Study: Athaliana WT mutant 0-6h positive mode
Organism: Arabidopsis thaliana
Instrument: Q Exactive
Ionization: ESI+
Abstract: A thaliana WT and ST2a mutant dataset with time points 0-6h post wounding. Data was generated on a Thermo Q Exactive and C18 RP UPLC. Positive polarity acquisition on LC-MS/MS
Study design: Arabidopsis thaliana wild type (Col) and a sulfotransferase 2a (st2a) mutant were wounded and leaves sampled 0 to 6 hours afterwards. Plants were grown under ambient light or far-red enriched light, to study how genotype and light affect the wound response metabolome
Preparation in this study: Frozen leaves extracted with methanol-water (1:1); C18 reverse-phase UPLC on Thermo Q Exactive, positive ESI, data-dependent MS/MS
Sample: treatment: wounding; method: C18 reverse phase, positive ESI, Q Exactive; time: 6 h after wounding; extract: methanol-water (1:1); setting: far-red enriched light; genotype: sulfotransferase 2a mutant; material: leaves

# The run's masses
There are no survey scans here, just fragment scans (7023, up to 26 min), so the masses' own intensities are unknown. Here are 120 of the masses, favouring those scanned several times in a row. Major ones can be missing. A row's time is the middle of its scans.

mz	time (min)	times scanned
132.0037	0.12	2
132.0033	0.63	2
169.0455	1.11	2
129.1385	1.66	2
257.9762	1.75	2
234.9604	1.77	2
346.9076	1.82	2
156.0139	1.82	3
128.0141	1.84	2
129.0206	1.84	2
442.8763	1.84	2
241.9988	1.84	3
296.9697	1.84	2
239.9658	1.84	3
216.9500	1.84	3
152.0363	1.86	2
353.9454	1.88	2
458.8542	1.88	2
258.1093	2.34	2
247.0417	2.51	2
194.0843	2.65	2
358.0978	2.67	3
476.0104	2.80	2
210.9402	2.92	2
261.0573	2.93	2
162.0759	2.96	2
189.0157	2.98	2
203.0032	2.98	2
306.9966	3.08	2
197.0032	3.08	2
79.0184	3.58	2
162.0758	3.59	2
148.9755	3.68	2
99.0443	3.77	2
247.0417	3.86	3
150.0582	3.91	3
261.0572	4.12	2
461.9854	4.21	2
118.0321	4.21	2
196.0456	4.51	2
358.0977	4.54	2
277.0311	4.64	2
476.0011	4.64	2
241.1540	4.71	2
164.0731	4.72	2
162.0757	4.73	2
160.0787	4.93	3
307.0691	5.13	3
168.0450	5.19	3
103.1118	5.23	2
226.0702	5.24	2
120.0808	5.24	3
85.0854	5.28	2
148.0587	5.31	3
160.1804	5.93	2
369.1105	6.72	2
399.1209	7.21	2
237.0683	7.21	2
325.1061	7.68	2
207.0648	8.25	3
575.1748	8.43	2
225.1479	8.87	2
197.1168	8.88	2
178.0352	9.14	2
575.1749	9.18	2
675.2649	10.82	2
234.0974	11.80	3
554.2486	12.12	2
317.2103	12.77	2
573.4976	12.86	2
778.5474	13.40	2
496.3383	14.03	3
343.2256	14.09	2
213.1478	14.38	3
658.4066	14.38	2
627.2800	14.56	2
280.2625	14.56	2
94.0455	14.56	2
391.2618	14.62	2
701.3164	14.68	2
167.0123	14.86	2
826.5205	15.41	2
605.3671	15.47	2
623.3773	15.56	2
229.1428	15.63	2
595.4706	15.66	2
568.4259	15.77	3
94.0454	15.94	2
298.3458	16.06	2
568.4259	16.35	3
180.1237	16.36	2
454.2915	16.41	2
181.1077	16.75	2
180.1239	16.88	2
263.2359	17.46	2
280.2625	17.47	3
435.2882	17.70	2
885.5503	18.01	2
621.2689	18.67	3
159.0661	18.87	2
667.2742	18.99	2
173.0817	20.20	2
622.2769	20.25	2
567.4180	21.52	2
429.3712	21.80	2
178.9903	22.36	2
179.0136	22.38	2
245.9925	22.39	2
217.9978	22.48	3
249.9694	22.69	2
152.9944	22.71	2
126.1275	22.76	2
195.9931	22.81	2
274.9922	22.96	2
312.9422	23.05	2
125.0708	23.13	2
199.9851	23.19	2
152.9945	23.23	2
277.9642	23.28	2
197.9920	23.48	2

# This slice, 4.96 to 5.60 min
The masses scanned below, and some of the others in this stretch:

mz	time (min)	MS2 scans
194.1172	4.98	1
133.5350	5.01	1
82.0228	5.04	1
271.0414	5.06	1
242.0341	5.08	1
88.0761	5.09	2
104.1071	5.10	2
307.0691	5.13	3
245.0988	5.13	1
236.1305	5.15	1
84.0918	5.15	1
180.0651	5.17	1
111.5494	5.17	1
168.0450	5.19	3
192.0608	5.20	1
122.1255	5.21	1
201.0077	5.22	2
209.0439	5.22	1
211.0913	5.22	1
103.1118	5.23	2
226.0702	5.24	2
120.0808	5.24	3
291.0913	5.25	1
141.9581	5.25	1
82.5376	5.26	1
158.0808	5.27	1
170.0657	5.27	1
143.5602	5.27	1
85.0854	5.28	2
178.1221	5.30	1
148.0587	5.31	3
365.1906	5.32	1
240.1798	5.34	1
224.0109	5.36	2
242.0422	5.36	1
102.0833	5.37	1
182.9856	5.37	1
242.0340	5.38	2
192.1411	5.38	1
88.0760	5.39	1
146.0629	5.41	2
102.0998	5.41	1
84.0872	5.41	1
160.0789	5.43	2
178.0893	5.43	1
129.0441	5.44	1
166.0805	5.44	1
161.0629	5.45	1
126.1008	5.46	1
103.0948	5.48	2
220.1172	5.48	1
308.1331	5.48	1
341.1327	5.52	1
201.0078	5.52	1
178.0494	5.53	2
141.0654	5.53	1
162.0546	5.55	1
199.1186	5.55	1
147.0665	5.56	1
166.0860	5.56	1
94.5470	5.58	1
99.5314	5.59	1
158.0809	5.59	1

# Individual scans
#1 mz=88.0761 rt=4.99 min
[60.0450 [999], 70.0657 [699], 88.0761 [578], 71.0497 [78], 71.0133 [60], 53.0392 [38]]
Ion C4H10NO+, likely [M+H]+ of C4H9NO; structure open. Confidence 0.91.
Peaks: 60.0450 = C2H6NO+; 70.0657 = C4H8N+; 71.0497 = C4H7O+; 88.0761 = C4H10NO+ (precursor)
Candidates for C4H9NO [M+H]+, with the chance of each: N-ethylacetamide, CCNC(C)=O: 0.41; 3-methylazetidin-2-ol, CC1CNC1O: 0.06; 1-methylazetidin-2-ol, CN1CCC1O: 0.06; 2-methylazetidin-2-ol, CC1(O)CCN1: 0.04; not listed: 0.43

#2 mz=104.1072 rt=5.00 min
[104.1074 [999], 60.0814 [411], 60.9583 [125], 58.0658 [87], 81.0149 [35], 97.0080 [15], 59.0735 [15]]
Choline, C[N+](C)(C)CCO; C5H14NO, [M]+. No standard was run. Confidence 0.91. Class: Organonitrogen compounds.
Peaks: 58.0658 = C3H8N+ dimethyliminium; 60.0814 = C3H10N+ protonated trimethylamine; 104.1074 = C5H14NO+ (precursor)
Candidates for C5H14NO [M]+, with the chance of each: Choline, C[N+](C)(C)CCO: 0.91; not listed: 0.09

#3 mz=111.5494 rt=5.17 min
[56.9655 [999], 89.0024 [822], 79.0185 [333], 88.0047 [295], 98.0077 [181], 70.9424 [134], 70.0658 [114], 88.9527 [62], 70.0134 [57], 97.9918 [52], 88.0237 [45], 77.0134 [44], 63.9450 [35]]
No confident formula. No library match.

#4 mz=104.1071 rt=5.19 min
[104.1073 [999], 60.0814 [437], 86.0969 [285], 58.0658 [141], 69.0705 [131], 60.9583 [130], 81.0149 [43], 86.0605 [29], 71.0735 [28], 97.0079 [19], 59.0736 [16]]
Best ion formula, uncertain: C5H14NO+. Confidence 0.88.
Peaks: 58.0658 = C3H8N+; 60.0814 = C3H10N+; 69.0705 = C5H9+; 86.0969 = C5H12N+; 104.1073 = C5H14NO+ (precursor)

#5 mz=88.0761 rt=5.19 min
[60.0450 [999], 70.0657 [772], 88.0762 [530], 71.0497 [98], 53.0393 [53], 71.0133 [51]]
Ion C4H10NO+, likely [M+H]+ of C4H9NO; structure open. Confidence 0.91.
Peaks: 53.0393 = C4H5+; 60.0450 = C2H6NO+; 70.0657 = C4H8N+; 71.0497 = C4H7O+; 88.0762 = C4H10NO+ (precursor)
Candidates for C4H9NO [M+H]+, with the chance of each: N-ethylacetamide, CCNC(C)=O: 0.41; 3-methylazetidin-2-ol, CC1CNC1O: 0.06; 1-methylazetidin-2-ol, CN1CCC1O: 0.06; 2-methylazetidin-2-ol, CC1(O)CCN1: 0.04; not listed: 0.43

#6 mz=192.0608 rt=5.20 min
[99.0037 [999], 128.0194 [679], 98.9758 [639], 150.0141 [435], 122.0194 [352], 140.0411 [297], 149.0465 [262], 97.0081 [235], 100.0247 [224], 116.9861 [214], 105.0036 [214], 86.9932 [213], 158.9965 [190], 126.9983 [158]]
Losses from the precursor: C3H6 to 150.0141. No confident formula. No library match.

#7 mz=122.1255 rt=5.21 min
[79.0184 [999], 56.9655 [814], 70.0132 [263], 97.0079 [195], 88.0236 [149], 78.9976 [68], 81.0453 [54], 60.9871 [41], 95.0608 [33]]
No confident formula. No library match.

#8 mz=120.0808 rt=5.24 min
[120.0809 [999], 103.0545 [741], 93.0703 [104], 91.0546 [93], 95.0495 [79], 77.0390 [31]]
Composition C8H10N+; not identified further. Confidence 1.00.
Peaks: 77.0390 = C6H5+; 91.0546 = C7H7+; 93.0703 = C7H9+; 103.0545 = C8H7+; 120.0809 = C8H10N+ (precursor)

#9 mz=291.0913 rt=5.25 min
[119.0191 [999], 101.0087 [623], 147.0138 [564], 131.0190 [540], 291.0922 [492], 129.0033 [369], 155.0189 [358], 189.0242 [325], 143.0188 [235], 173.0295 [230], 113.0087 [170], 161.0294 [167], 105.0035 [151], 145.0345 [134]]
Losses from the precursor: C6H10O4 to 145.0345. No confident formula. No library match.

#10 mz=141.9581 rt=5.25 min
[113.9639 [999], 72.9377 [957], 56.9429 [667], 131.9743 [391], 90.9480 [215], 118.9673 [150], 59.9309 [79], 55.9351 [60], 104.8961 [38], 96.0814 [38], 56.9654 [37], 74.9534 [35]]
Reads as inorganic or metal-containing ion. Confidence 0.80.

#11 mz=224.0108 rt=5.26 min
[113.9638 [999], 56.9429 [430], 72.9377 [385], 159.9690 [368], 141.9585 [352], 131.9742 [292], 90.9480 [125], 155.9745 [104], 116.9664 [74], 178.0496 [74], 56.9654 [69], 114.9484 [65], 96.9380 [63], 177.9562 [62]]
Reads as inorganic or metal-containing ion. Confidence 0.80.

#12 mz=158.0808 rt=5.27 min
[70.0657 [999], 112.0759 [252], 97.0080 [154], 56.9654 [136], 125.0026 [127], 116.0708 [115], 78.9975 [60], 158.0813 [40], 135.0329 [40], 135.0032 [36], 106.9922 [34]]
[M+H]+ of C7H11NO3, probably N-acetylproline, CC(=O)N1CCCC1C(=O)O. Confidence 0.80. Class: Carboxylic acids and derivatives.
Peaks: 70.0657 = C4H8N+ pyrrolinium (proline/pyrrolidine immonium); 112.0759 = C6H10NO+; 116.0708 = C5H10NO2+; 158.0813 = C7H12NO3+ (precursor)
Candidates for C7H11NO3 [M+H]+, with the chance of each: N-acetylproline, CC(=O)N1CCCC1C(=O)O: 0.80; 2-acetamidopent-4-enoic acid, C=CCC(NC(C)=O)C(=O)O: 0.03; not listed: 0.17

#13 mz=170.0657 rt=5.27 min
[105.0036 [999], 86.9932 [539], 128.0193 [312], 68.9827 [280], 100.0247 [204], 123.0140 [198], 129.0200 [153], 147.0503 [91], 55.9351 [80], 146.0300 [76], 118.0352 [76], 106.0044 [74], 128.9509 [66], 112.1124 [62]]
Probably not a sample metabolite as such: magnesium adduct ion, MgC6H12NO3+. Confidence 0.86.

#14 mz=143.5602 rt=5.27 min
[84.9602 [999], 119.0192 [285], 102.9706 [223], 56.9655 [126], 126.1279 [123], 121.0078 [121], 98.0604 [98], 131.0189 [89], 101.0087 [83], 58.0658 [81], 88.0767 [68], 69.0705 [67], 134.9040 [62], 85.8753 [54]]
No confident formula. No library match.

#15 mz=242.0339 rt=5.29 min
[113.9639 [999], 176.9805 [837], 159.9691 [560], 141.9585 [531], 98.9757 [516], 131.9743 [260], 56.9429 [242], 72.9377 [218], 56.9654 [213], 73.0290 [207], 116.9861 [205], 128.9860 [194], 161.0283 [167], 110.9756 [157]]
Reads as inorganic or metal-containing ion. Confidence 0.80.

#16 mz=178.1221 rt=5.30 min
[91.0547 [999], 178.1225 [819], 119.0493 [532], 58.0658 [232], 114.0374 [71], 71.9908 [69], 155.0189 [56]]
Composition C11H16NO+; not identified further. Confidence 1.00.
Peaks: 58.0658 = C3H8N+; 91.0547 = C7H7+; 119.0493 = C8H7O+; 178.1225 = C11H16NO+ (precursor)
Candidates for C11H16NO [M]+, with the chance of each: trimethyl-(2-oxo-1-phenylethyl)azanium, C[N+](C)(C)C(C=O)c1ccccc1: 0.09; (4-formylphenyl)methyl-trimethylazanium, C[N+](C)(C)Cc1ccc(C=O)cc1: 0.09; trimethyl(phenacyl)azanium, C[N+](C)(C)CC(=O)c1ccccc1: 0.07; not listed: 0.75

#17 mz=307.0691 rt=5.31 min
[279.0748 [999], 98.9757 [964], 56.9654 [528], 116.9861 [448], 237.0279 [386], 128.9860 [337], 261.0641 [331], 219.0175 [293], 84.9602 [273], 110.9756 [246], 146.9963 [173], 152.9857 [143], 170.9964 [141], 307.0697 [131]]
Probably not a sample metabolite as such: calcium adduct ion, CaC10H19O8+. Confidence 0.93.

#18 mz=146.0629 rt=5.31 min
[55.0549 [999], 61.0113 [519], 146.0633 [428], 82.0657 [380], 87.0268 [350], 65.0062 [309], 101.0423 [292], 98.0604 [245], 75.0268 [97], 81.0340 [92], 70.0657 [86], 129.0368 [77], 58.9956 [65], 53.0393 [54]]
Composition C6H12NOS+; not identified further. Confidence 1.00. Class: Sulfoxides.
Peaks: 53.0393 = C4H5+; 55.0549 = C4H7+; 58.9956 = C2H3S+; 61.0113 = C2H5S+; 65.0062 = CH5OS+; 70.0657 = C4H8N+; 75.0268 = C3H7S+; 81.0340 = C5H5O+; 82.0657 = C5H8N+; 87.0268 = C4H7S+; 98.0604 = C5H8NO+; 101.0423 = C5H9S+; 129.0368 = C6H9OS+; 146.0633 = C6H12NOS+ (precursor)

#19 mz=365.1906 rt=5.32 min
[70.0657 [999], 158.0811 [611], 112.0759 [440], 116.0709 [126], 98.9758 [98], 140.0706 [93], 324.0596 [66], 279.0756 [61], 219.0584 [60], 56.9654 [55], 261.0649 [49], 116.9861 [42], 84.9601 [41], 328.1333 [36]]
Best ion formula, uncertain: C15H29N2O8+. A better scan would help confirm this. Confidence 0.81.
Peaks: 70.0657 = C4H8N+; 112.0759 = C6H10NO+; 116.0709 = C5H10NO2+; 140.0706 = C7H10NO2+; 158.0811 = C7H12NO3+

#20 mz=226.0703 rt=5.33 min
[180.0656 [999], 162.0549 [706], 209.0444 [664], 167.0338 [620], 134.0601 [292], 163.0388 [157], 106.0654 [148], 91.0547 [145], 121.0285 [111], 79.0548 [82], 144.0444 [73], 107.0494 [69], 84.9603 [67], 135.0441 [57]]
Ion C10H12NO5+, likely [M+H]+ of C10H11NO5; structure open. Confidence 1.00. Class: Carboxylic acids and derivatives.
Peaks: 79.0548 = C6H7+; 91.0547 = C7H7+; 106.0654 = C7H8N+; 107.0494 = C7H7O+; 121.0285 = C7H5O2+; 134.0601 = C8H8NO+; 135.0441 = C8H7O2+; 144.0444 = C9H6NO+; 162.0549 = C9H8NO2+; 163.0388 = C9H7O3+; 167.0338 = C8H7O4+; 180.0656 = C9H10NO3+; 209.0444 = C10H9O5+
Candidates for C10H11NO5 [M+H]+, with the chance of each: 3-carboxytyrosine, NC(Cc1ccc(O)c(C(=O)O)c1)C(=O)O: 0.50; not listed: 0.50

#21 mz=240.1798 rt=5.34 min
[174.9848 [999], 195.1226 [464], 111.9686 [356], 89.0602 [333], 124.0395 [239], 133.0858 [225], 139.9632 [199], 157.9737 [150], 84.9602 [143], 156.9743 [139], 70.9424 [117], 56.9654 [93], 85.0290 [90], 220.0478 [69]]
Ion C10H26NO5+, likely [M+NH4]+ of C10H22O5; structure open. Much of the strong signal is not assigned to this ion.

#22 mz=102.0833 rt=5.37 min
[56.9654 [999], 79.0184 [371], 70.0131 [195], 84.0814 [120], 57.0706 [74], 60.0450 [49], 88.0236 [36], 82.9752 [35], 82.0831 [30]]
No confident formula. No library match.

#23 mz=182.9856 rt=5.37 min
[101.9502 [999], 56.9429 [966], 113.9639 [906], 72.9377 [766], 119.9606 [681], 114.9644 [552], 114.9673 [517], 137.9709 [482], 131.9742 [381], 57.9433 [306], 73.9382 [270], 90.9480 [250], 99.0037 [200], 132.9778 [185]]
Reads as inorganic or metal-containing ion. Confidence 0.80.

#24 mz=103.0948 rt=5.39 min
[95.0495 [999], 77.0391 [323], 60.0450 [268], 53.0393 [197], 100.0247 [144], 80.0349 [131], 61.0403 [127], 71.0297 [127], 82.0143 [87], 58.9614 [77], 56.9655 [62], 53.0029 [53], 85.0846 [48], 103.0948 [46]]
No confident formula. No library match.

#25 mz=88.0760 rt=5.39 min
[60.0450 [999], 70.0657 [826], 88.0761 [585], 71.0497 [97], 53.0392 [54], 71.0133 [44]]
Ion C4H10NO+, likely [M+H]+ of C4H9NO; structure open. Confidence 0.91.
Peaks: 53.0392 = C4H5+; 60.0450 = C2H6NO+; 70.0657 = C4H8N+; 71.0497 = C4H7O+; 88.0761 = C4H10NO+ (precursor)
Candidates for C4H9NO [M+H]+, with the chance of each: N-ethylacetamide, CCNC(C)=O: 0.41; 3-methylazetidin-2-ol, CC1CNC1O: 0.06; 1-methylazetidin-2-ol, CN1CCC1O: 0.06; 2-methylazetidin-2-ol, CC1(O)CCN1: 0.04; not listed: 0.43

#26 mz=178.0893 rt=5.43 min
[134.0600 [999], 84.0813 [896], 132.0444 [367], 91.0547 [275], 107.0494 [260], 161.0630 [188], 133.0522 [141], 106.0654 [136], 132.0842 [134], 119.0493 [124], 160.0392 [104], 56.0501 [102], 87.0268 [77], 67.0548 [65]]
Ion C7H16NO2S+, likely [M+H]+ of C7H15NO2S; structure open.

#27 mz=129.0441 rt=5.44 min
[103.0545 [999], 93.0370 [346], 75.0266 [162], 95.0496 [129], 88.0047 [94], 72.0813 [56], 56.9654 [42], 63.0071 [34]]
No confident formula. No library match.

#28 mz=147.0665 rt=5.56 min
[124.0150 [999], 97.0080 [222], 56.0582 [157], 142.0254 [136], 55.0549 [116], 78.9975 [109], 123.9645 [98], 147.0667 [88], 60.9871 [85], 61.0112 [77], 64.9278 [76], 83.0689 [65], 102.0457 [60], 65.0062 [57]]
Best ion formula, uncertain: C6H12NOS+. The selected precursor is its M+1 isotope peak.

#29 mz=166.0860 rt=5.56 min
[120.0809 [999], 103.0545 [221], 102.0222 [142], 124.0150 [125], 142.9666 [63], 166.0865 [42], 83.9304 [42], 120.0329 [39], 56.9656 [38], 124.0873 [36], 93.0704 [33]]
[M+H]+ of C9H11NO2; best candidate, uncertain: Phenylalanine, NC(Cc1ccccc1)C(=O)O. This spectrum alone may not be enough to confirm it. Confidence 0.67.
Peaks: 103.0545 = C8H7+; 120.0809 = C8H10N+; 166.0865 = C9H12NO2+ (precursor)
Candidates for C9H11NO2 [M+H]+, with the chance of each: Phenylalanine, NC(Cc1ccccc1)C(=O)O: 0.67; not listed: 0.33

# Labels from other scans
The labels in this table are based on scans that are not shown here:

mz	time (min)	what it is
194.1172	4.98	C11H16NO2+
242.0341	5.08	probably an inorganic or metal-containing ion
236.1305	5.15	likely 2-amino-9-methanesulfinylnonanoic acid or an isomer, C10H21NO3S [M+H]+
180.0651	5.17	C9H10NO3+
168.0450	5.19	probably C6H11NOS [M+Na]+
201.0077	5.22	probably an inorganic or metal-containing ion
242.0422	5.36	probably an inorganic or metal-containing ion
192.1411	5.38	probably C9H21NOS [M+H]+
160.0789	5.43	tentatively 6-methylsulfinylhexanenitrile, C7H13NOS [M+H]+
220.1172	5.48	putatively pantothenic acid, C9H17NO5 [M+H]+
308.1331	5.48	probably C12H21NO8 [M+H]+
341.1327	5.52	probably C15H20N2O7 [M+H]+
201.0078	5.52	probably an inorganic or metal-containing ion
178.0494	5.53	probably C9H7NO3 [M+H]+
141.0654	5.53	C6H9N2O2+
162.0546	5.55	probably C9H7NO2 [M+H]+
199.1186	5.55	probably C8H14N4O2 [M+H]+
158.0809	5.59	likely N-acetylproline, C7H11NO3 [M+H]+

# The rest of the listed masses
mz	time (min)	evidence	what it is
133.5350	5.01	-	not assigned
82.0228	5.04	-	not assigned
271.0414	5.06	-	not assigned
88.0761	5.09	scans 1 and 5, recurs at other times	probably C4H9NO [M+H]+ (perhaps background, or a peak's tail)
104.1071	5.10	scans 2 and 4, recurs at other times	Choline, C5H14NO [M]+ (perhaps background, or a peak's tail)
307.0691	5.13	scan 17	probably a calcium adduct ion
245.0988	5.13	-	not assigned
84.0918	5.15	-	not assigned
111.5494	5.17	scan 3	not assigned
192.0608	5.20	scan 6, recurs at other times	not assigned (perhaps background, or a peak's tail)
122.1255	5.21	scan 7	not assigned
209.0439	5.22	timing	probably [M+H-NH3]+ of the molecule that gives 226.0702 (C10H11NO5)
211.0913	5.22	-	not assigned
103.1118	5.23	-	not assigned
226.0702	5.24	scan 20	probably C10H11NO5 [M+H]+
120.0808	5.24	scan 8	C8H10N+
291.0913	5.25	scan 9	not assigned
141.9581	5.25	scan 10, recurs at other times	probably an inorganic or metal-containing ion (perhaps background, or a peak's tail)
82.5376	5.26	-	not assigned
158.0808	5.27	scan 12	likely N-acetylproline, C7H11NO3 [M+H]+
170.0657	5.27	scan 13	probably a magnesium adduct ion
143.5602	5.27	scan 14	not assigned
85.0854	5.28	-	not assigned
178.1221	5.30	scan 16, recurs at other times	C11H16NO+ (perhaps background, or a peak's tail)
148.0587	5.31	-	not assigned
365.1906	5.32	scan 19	tentatively C15H29N2O8+
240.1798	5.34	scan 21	probably C10H22O5 [M+NH4]+ (the spectrum may be mixed)
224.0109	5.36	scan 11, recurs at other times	probably an inorganic or metal-containing ion (perhaps background, or a peak's tail)
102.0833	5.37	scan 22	not assigned
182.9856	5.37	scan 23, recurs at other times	probably an inorganic or metal-containing ion (perhaps background, or a peak's tail)
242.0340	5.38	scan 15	probably an inorganic or metal-containing ion
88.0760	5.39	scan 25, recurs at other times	probably C4H9NO [M+H]+ (perhaps background, or a peak's tail)
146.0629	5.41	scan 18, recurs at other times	C6H12NOS+ (perhaps background, or a peak's tail)
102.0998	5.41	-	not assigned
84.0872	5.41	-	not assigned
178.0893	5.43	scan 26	probably C7H15NO2S [M+H]+
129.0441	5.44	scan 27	not assigned
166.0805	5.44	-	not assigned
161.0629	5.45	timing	probably [M+H-NH3]+ of the molecule that gives 178.0893 (C7H15NO2S)
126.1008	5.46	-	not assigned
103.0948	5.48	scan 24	not assigned
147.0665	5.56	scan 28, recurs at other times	perhaps an isotope peak of C6H12NOS+ (perhaps background, or a peak's tail)
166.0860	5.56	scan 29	tentatively Phenylalanine, C9H11NO2 [M+H]+
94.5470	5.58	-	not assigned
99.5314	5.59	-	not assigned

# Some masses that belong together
- At 5.24 min, 2 masses probably come from one molecule, C10H11NO5: 226.0702 [M+H]+ and 209.0439 [M+H-NH3]+.
- At 5.43 min, 2 masses probably come from one molecule, C7H15NO2S: 178.0893 [M+H]+ and 161.0629 [M+H-NH3]+.